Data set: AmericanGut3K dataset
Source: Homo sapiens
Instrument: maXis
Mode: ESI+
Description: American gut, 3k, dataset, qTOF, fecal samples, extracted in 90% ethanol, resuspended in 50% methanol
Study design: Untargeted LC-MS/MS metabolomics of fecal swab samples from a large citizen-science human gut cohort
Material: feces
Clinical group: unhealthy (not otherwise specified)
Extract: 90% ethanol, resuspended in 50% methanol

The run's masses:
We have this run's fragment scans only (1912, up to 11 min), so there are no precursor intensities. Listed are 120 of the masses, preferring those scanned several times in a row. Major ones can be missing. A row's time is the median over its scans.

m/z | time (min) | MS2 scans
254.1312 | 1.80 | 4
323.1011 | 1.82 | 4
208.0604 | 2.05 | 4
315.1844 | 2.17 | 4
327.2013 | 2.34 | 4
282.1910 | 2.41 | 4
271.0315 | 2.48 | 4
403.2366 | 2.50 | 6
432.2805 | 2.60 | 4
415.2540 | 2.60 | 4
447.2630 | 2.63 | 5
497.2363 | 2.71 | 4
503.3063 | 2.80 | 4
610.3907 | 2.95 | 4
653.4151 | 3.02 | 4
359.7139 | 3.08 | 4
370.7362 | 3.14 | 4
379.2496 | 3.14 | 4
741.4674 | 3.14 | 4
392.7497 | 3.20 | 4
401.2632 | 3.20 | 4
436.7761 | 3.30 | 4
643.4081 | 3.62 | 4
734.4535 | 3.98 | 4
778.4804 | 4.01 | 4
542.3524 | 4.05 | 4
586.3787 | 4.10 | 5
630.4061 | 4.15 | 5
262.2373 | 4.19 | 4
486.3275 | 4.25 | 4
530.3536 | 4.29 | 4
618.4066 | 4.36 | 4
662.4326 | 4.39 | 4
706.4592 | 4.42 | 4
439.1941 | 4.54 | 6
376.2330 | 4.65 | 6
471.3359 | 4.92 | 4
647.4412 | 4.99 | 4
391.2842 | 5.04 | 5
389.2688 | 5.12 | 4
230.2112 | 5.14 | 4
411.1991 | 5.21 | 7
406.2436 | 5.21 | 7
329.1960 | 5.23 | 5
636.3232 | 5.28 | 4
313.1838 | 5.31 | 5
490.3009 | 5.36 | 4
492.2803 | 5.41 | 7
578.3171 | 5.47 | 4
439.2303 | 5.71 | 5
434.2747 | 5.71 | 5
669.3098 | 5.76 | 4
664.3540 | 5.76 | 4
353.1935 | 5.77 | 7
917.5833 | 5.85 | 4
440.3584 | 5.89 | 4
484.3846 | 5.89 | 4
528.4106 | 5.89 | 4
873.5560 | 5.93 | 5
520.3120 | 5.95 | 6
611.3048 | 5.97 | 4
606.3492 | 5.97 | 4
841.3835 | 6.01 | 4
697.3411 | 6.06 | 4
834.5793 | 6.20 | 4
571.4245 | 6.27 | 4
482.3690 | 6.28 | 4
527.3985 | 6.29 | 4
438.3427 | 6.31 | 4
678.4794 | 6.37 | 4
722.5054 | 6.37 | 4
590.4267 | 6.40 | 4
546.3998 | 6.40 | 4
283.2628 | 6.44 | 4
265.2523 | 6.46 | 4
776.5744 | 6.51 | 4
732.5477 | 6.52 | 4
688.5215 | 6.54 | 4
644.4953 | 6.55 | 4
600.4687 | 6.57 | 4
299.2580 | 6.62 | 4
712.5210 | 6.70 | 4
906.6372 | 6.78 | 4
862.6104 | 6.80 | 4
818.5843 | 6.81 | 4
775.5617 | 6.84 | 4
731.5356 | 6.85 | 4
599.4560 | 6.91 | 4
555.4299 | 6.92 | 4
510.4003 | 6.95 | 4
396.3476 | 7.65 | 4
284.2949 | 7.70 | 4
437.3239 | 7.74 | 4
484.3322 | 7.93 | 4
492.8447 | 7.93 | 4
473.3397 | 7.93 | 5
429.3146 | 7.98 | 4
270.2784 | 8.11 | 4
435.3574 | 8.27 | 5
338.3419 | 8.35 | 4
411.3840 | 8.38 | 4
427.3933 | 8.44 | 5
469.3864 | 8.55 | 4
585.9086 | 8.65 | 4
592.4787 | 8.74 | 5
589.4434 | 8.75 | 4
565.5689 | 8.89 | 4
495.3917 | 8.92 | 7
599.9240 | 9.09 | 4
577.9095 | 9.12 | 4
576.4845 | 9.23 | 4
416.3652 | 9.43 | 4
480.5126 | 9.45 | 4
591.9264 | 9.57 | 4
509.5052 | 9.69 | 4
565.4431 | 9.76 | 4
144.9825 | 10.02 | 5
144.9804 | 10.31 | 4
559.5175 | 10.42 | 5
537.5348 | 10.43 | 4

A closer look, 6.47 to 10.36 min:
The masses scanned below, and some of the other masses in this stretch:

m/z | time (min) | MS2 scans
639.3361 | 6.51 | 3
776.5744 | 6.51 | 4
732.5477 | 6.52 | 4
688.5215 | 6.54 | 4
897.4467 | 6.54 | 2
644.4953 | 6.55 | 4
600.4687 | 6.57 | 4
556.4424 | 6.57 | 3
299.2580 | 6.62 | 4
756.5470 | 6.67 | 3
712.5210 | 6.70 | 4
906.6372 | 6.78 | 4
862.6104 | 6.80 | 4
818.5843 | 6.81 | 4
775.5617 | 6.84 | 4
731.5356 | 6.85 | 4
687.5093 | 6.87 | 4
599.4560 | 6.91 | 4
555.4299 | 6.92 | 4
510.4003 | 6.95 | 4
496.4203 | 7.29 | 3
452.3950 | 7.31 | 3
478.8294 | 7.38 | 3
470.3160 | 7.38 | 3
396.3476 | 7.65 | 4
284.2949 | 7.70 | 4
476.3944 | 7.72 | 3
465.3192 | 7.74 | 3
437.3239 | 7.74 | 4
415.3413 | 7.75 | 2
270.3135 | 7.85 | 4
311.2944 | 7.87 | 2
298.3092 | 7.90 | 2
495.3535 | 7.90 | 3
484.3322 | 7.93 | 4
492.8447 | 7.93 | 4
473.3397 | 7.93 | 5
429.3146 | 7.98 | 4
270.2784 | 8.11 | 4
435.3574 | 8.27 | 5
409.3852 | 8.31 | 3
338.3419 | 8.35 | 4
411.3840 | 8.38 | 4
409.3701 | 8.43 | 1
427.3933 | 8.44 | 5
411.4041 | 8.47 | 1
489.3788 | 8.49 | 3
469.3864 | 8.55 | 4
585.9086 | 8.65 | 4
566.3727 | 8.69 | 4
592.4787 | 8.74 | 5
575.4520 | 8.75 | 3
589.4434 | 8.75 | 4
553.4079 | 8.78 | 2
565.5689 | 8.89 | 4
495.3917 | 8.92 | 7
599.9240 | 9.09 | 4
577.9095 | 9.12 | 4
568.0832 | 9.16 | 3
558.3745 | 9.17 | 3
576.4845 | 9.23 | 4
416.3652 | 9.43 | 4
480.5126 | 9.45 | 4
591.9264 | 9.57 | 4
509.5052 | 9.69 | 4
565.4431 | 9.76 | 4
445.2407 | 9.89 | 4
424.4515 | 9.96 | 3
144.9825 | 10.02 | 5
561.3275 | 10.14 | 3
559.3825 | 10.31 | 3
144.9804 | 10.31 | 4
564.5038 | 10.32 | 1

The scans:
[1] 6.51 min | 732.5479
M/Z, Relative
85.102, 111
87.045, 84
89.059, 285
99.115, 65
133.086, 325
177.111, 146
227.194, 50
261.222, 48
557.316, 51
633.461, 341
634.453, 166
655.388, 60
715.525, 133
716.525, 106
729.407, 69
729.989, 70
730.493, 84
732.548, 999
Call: Best ion formula, uncertain: C36H78NO13+. A better scan would help confirm this.

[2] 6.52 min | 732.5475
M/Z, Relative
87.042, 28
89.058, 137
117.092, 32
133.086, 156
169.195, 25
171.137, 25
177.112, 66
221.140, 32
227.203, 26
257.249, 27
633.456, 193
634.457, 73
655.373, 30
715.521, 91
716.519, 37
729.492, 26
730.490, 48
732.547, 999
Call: Best ion formula, uncertain: C36H78NO13+.
Peaks:
  732.547 C36H78NO13+ (precursor)
  715.521 C36H75O13+
  633.456 C34H65O10+
  221.140 C13H19NO2+•
  171.137 C10H19O2+
  169.195 C12H25+
  117.092 C6H13O2+
Structure candidates for C36H74O13 [M+NH4]+, most likely first:
  CCCCCCCCCCCCOCCOCCOCCOCCOCCOCCOCCOCCOCCOCCOCCOCCO (39%)
  not listed (61%)

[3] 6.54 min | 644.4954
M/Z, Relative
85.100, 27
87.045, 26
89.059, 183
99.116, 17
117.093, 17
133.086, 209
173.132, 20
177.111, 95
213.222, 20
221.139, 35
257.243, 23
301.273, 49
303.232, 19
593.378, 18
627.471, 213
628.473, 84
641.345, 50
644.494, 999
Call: C32H70NO11+; most likely C32H66O11 as [M+NH4]+. No structure assigned. Class: Organooxygen compounds.
Peaks:
  644.494 C32H70NO11+ (precursor)
  627.471 C32H67O11+
  303.232 C20H31O2+
  301.273 C18H37O3+
  221.139 C10H21O5+
  213.222 C14H29O+
  173.132 C13H17+
  99.116 C7H15+
  89.059 C4H9O2+
Structure candidates for C32H66O11 [M+NH4]+, most likely first:
  CCCCCCCCCCCCOCCOCCOCCOCCOCCOCCOCCOCCOCCOCCO (51%)
  not listed (49%)

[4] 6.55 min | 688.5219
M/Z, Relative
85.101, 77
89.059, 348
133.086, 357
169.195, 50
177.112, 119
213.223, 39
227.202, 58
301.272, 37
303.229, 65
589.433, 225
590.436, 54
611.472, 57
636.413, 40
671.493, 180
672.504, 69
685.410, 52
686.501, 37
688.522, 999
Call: C34H74NO12+; most likely C34H70O12 as [M+NH4]+. No structure assigned. Class: Organooxygen compounds.
Peaks:
  688.522 C34H74NO12+ (precursor)
  671.493 C34H71O12+
  611.472 C32H67O10+
  589.433 C32H61O9+
  303.229 C20H31O2+
  301.272 C18H37O3+
  169.195 C12H25+
  89.059 C4H9O2+
  85.101 C6H13+
Structure candidates for C34H70O12 [M+NH4]+, most likely first:
  CCCCCCCCCCCCOCCOCCOCCOCCOCCOCCOCCOCCOCCOCCOCCO (45%)
  not listed (55%)

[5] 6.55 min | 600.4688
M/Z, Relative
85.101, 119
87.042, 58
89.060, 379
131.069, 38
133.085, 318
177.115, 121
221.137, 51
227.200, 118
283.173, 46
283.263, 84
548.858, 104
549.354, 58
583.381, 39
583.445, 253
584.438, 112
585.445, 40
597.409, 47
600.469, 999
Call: Composition C30H66NO10+; not identified further. Class: Organooxygen compounds.
Peaks:
  600.469 C30H66NO10+ (precursor)
  584.438 C29H62NO10+
  283.263 C18H35O2+
  283.173 C12H27O7+
  227.200 C14H27O2+
  221.137 C10H21O5+
  131.069 C6H11O3+
  89.060 C4H9O2+
  85.101 C6H13+

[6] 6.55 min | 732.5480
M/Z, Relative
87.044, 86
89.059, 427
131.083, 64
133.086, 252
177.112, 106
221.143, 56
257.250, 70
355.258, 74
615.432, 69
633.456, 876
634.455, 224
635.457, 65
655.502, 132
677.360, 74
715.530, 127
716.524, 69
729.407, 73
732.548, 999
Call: Best ion formula, uncertain: C36H78NO13+.
Peaks:
  732.548 C36H78NO13+ (precursor)
  655.502 C34H71O11+
  634.455 C33H64NO10+
  633.456 C34H65O10+
  89.059 C4H9O2+
  87.044 C4H7O2+

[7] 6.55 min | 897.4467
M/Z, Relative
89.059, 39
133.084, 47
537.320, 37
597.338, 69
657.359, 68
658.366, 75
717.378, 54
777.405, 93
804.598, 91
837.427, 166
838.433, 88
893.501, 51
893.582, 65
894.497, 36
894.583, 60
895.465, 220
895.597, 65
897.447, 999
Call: Best ion formula, uncertain: C43H70NaO18+. A better scan would help confirm this.
Peaks:
  897.447 C43H70NaO18+ (precursor)
  717.378 C37H58NaO12+
  658.366 C35H55NaO10+•
  657.359 C35H54NaO10+
  597.338 C33H50NaO8+
  89.059 C4H9O2+

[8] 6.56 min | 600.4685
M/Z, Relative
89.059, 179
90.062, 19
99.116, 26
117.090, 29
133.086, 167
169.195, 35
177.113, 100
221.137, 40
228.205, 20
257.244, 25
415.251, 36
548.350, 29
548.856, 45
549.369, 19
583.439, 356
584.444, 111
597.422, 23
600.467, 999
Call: Tentatively Polidocanol, CCCCCCCCCCCCOCCOCCOCCOCCOCCOCCOCCOCCOCCO or a related isomer (C30H62O10, [M+NH4]+). Class: Organooxygen compounds.
Peaks:
  600.467 C30H66NO10+ (precursor)
  583.439 C30H63O10+
  415.251 C18H39O10+
  221.137 C10H21O5+
  169.195 C12H25+
  117.090 C6H13O2+
  99.116 C7H15+
  89.059 C4H9O2+

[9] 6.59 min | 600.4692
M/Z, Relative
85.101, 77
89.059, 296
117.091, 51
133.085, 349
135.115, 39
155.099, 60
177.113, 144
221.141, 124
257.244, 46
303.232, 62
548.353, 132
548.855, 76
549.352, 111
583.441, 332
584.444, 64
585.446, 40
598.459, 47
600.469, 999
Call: Composition C30H66NO10+; not identified further. Class: Organooxygen compounds.
Peaks:
  600.469 C30H66NO10+ (precursor)
  583.441 C30H63O10+
  303.232 C20H31O2+
  221.141 C13H19NO2+•
  117.091 C6H13O2+
  89.059 C4H9O2+
  85.101 C6H13+

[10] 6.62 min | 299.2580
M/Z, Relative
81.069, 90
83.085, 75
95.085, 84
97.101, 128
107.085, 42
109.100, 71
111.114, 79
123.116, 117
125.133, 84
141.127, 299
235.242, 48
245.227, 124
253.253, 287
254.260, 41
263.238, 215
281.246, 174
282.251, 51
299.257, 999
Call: Composition C18H35O3+; not identified further. Class: Fatty Acyls.
Peaks:
  299.257 C18H35O3+ (precursor)
  281.246 C18H33O2+
  263.238 C18H31O+
  253.253 C17H33O+
  245.227 C18H29+
  235.242 C17H31+
  141.127 C9H17O+
  125.133 C9H17+
  123.116 C9H15+
  109.100 C8H13+
  107.085 C8H11+
  97.101 C7H13+
  95.085 C7H11+
  83.085 C6H11+
  81.069 C6H9+

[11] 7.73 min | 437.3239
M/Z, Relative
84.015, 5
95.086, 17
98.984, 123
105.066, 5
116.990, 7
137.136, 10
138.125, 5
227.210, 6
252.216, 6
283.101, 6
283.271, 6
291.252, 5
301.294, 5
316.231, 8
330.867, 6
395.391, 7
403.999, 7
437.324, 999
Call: Best ion formula, uncertain: C24H46NaO5+. This ion alone may not settle the call.
Peaks:
  437.324 C24H46NaO5+ (precursor)
  291.252 C16H35O4+
  95.086 C7H11+

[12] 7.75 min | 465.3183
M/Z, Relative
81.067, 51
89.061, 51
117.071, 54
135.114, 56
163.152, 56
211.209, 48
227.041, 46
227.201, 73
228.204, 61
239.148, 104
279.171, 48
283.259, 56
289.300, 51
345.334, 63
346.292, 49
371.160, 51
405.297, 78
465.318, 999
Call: Best ion formula, uncertain: C25H46NaO6+. A better scan would help confirm this.

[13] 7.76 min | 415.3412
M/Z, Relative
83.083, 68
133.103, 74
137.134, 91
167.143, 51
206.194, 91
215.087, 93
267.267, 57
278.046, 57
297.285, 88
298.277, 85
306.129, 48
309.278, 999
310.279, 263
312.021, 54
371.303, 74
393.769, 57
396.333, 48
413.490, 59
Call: Tentatively 2-[2-(2-hydroxyethoxy)ethoxy]ethyl (Z)-octadec-9-enoate, CCCCCCCCC=CCCCCCCCC(=O)OCCOCCOCCO or a related isomer (C24H46O5, [M+H]+). Class: Fatty Acyls. A better scan would help confirm this.
Peaks:
  309.278 C20H37O2+
  267.267 C18H35O+
  167.143 C11H19O+

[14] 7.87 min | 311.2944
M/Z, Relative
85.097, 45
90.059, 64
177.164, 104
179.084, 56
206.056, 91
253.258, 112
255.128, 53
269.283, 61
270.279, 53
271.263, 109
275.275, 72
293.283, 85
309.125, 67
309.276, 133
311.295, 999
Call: C20H39O2+; most likely C20H38O2 as [M+H]+. No structure assigned.

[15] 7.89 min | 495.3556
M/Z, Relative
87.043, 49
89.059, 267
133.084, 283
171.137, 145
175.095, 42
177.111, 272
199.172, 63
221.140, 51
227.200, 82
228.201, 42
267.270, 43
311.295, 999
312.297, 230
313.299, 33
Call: Best ion formula, uncertain: C24H52N2O6P+. A better scan would help confirm this.
Peaks:
  311.295 C20H39O2+
  227.200 C14H27O2+
  171.137 C10H19O2+
  87.043 C4H7O2+

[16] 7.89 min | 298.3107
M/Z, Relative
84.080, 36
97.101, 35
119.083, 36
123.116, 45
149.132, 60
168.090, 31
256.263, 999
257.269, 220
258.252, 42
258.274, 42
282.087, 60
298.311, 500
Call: C19H40NO+; most likely C19H39NO as [M+H]+. No structure assigned.
Peaks:
  298.311 C19H40NO+ (precursor)
  256.263 C16H34NO+
  149.132 C11H17+
  123.116 C9H15+

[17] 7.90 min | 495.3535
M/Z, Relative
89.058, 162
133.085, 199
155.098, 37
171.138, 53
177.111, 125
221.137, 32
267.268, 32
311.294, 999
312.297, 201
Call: Best ion formula, uncertain: C24H52N2O6P+. A better scan would help confirm this.
Peaks:
  311.294 C20H39O2+
  171.138 C10H19O2+

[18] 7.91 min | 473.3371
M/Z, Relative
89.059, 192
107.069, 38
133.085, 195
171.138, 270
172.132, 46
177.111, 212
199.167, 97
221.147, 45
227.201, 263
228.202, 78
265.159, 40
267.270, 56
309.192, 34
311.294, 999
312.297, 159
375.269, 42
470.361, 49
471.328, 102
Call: Best ion formula, uncertain: C28H45N2O4+. A better scan would help confirm this.
Peaks:
  375.269 C27H35O+
  311.294 C20H39O2+
  227.201 C14H27O2+
  172.132 C9H18NO2+
  171.138 C10H19O2+

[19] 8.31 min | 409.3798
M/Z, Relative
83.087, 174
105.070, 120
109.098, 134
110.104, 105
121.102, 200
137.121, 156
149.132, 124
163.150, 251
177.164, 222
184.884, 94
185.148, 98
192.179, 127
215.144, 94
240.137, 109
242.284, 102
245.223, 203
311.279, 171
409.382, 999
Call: Fragments with one fitting formula: 149.132 C11H17+, 121.102 C9H13+, 105.070 C8H9+.

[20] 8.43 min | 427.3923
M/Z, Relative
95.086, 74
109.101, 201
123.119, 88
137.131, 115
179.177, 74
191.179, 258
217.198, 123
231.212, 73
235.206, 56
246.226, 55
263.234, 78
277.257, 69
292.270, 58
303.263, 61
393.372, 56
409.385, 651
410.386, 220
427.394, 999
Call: Composition C30H51O+; not identified further. A better scan would help confirm this.

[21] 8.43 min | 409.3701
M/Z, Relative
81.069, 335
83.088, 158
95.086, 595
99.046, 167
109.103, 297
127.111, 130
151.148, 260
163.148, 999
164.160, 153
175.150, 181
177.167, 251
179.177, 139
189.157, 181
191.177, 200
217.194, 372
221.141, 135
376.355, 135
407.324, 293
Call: Fragments with one fitting formula: 163.148 C12H19+, 151.148 C11H19+, 95.086 C7H11+, 81.069 C6H9+. Ranked ion formulas (unconfirmed): C26H49O3+, score 0.28.

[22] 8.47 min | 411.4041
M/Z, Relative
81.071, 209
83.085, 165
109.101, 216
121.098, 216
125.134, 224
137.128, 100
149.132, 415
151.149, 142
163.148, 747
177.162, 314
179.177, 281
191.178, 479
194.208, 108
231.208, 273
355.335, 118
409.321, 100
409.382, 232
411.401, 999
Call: Fragments with one fitting formula: 163.148 C12H19+, 149.132 C11H17+, 109.101 C8H13+, 83.085 C6H11+.

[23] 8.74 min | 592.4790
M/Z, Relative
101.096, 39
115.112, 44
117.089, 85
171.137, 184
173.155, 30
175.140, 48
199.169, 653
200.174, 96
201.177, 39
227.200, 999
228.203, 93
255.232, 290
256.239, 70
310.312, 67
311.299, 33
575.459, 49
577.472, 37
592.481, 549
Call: Best ion formula, uncertain: C32H66NO8+. This ion alone may not settle the call.
Peaks:
  592.481 C32H66NO8+ (precursor)
  255.232 C16H31O2+
  227.200 C14H27O2+
  199.169 C12H23O2+
  171.137 C10H19O2+
  115.112 C7H15O+

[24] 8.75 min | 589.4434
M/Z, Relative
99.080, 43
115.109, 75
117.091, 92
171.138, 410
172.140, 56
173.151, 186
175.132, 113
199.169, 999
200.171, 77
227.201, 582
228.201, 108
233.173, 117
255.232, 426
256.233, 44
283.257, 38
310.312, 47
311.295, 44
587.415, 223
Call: Best ion formula, uncertain: C36H61O6+. A better scan would help confirm this.
Peaks:
  311.295 C20H39O2+
  255.232 C16H31O2+
  233.173 C12H25O4+
  227.201 C14H27O2+
  199.169 C12H23O2+
  175.132 C9H19O3+
  171.138 C10H19O2+
  117.091 C6H13O2+
  99.080 C6H11O+

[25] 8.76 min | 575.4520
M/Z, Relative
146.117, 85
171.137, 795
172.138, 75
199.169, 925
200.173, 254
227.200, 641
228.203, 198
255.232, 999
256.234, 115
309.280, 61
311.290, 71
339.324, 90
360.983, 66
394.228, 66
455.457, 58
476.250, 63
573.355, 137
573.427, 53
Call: Best ion formula, uncertain: C32H63O8+.
Peaks:
  339.324 C22H43O2+
  309.280 C20H37O2+
  255.232 C16H31O2+
  227.200 C14H27O2+
  199.169 C12H23O2+
  171.137 C10H19O2+
Structure candidates for C32H62O8 [M+H]+, most likely first:
  CCCCCCCCCCCCCC(=O)OCCOCCOCCOCCOCCOC(=O)CCCCCCC (in silico) (16%)
  not listed (84%)

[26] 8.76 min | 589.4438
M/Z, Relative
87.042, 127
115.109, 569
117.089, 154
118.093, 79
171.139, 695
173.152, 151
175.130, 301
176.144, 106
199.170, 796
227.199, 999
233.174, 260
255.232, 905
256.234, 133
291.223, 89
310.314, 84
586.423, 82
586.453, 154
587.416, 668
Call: Best ion formula, uncertain: C36H61O6+. A better scan would help confirm this.
Peaks:
  255.232 C16H31O2+
  233.174 C12H25O4+
  227.199 C14H27O2+
  199.170 C12H23O2+
  171.139 C10H19O2+

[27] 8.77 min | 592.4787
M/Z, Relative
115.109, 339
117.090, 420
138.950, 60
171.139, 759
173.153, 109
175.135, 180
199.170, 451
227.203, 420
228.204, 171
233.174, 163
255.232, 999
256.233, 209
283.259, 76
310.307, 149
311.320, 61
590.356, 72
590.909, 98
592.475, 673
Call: Best ion formula, uncertain: C32H66NO8+. This ion alone may not settle the call.
Peaks:
  592.475 C32H66NO8+ (precursor)
  255.232 C16H31O2+
  233.174 C12H25O4+
  199.170 C12H23O2+
  175.135 C12H17N+•
  173.153 C10H21O2+
  117.090 C6H13O2+

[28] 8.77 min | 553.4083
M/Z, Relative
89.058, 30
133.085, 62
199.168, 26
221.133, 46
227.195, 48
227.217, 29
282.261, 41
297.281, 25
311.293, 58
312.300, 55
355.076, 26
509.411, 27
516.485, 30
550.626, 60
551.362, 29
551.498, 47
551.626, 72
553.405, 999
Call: Best ion formula, uncertain: C30H58NaO7+. This ion alone may not settle the call.

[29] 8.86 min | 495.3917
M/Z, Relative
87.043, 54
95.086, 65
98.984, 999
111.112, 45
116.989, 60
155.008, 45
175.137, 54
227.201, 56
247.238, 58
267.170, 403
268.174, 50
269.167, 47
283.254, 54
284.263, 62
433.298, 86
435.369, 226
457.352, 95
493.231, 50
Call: Precursor loses C2H4O2 to 435.369. Fragments with one fitting formula: 95.086 C7H11+, 87.043 C4H7O2+.

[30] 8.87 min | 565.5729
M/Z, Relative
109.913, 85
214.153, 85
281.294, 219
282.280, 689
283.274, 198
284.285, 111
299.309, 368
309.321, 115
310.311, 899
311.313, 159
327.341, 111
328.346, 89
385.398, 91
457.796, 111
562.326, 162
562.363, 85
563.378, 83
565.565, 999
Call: Unassigned.

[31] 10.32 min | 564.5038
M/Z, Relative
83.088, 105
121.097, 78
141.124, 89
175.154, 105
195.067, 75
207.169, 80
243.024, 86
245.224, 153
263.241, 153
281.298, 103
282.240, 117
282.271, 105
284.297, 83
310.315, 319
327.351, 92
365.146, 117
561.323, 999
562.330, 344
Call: Fragments with one fitting formula: 121.097 C4H13N2O2+.

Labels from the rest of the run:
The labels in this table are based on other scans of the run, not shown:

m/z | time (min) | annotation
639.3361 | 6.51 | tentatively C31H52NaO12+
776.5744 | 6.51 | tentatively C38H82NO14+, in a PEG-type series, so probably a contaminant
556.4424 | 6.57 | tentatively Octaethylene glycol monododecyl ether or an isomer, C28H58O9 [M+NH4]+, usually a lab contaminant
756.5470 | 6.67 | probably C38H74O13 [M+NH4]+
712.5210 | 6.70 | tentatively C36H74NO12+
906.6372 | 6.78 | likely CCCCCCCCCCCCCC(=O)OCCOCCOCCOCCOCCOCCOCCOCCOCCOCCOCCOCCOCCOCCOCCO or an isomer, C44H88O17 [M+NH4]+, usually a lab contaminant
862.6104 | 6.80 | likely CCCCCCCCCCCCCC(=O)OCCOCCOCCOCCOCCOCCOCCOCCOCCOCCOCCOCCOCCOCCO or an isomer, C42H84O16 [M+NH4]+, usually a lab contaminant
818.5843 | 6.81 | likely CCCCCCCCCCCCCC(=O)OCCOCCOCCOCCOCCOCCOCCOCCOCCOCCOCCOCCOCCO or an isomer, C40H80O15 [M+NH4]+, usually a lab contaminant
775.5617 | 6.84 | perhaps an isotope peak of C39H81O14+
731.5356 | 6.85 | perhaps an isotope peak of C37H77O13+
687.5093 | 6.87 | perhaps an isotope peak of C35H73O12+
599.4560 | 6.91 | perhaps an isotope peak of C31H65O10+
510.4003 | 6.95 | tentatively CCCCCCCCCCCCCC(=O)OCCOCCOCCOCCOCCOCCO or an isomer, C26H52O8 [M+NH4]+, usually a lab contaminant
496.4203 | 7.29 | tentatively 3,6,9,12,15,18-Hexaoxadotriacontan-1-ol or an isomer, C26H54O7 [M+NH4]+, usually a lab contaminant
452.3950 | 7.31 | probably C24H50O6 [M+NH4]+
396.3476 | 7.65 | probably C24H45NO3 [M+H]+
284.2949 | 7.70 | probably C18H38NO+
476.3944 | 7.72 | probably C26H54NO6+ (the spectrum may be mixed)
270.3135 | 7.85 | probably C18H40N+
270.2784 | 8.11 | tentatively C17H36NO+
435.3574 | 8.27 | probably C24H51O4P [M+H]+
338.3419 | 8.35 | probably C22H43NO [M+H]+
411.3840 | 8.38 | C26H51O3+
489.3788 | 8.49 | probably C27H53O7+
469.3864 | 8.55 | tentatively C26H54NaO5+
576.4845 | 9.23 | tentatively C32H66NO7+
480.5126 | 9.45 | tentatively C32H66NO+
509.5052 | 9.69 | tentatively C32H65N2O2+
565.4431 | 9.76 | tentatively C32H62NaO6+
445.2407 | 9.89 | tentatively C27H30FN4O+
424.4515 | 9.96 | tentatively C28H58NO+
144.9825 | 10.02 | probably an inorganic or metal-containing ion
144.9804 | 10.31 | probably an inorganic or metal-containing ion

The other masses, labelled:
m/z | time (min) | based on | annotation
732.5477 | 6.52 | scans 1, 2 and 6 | tentatively C36H78NO13+, in a PEG-type series, so probably a contaminant
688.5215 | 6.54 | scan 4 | probably C34H70O12 [M+NH4]+, in a PEG-type series, so probably a contaminant
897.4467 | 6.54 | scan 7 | tentatively C43H70NaO18+
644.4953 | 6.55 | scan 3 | probably C32H66O11 [M+NH4]+, in a PEG-type series, so probably a contaminant
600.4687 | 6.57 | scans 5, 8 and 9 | tentatively Polidocanol or an isomer, C30H62O10 [M+NH4]+, usually a lab contaminant
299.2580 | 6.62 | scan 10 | C18H35O3+
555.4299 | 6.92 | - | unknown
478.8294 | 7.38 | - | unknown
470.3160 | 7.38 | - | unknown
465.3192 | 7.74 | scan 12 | tentatively C25H46NaO6+
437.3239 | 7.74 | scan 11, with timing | probably [M+Na]+ of the molecule that gives 415.3413 (C24H46O5), usually a lab contaminant
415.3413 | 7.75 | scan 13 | tentatively 2-[2-(2-hydroxyethoxy)ethoxy]ethyl (Z)-octadec-9-enoate or an isomer, C24H46O5 [M+H]+, usually a lab contaminant
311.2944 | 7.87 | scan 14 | probably C20H38O2 [M+H]+
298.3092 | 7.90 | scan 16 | probably C19H39NO [M+H]+
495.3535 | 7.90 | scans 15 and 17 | tentatively C24H52N2O6P+
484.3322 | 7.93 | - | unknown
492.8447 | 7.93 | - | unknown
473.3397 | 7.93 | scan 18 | tentatively C28H45N2O4+
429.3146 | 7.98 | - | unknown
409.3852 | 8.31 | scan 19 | unknown
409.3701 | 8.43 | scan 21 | unknown
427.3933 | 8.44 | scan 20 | probably C30H51O+
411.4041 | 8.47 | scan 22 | unknown
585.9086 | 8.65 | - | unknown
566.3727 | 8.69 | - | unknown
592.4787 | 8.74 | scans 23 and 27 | tentatively C32H66NO8+
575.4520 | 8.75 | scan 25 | tentatively C32H63O8+
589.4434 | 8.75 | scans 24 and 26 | tentatively C36H61O6+
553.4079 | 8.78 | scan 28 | tentatively C30H58NaO7+
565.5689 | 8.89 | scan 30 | unknown
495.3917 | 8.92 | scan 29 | unknown
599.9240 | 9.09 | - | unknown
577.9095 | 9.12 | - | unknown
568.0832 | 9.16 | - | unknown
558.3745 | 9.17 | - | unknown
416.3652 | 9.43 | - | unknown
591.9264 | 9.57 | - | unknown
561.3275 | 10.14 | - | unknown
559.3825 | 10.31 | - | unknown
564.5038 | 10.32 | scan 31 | unknown

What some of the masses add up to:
- At 7.75 min, 2 masses probably come from one molecule, tentatively 2-[2-(2-hydroxyethoxy)ethoxy]ethyl (Z)-octadec-9-enoate or an isomer (C24H46O5), usually a lab contaminant: 415.3413 [M+H]+ and 437.3239 [M+Na]+.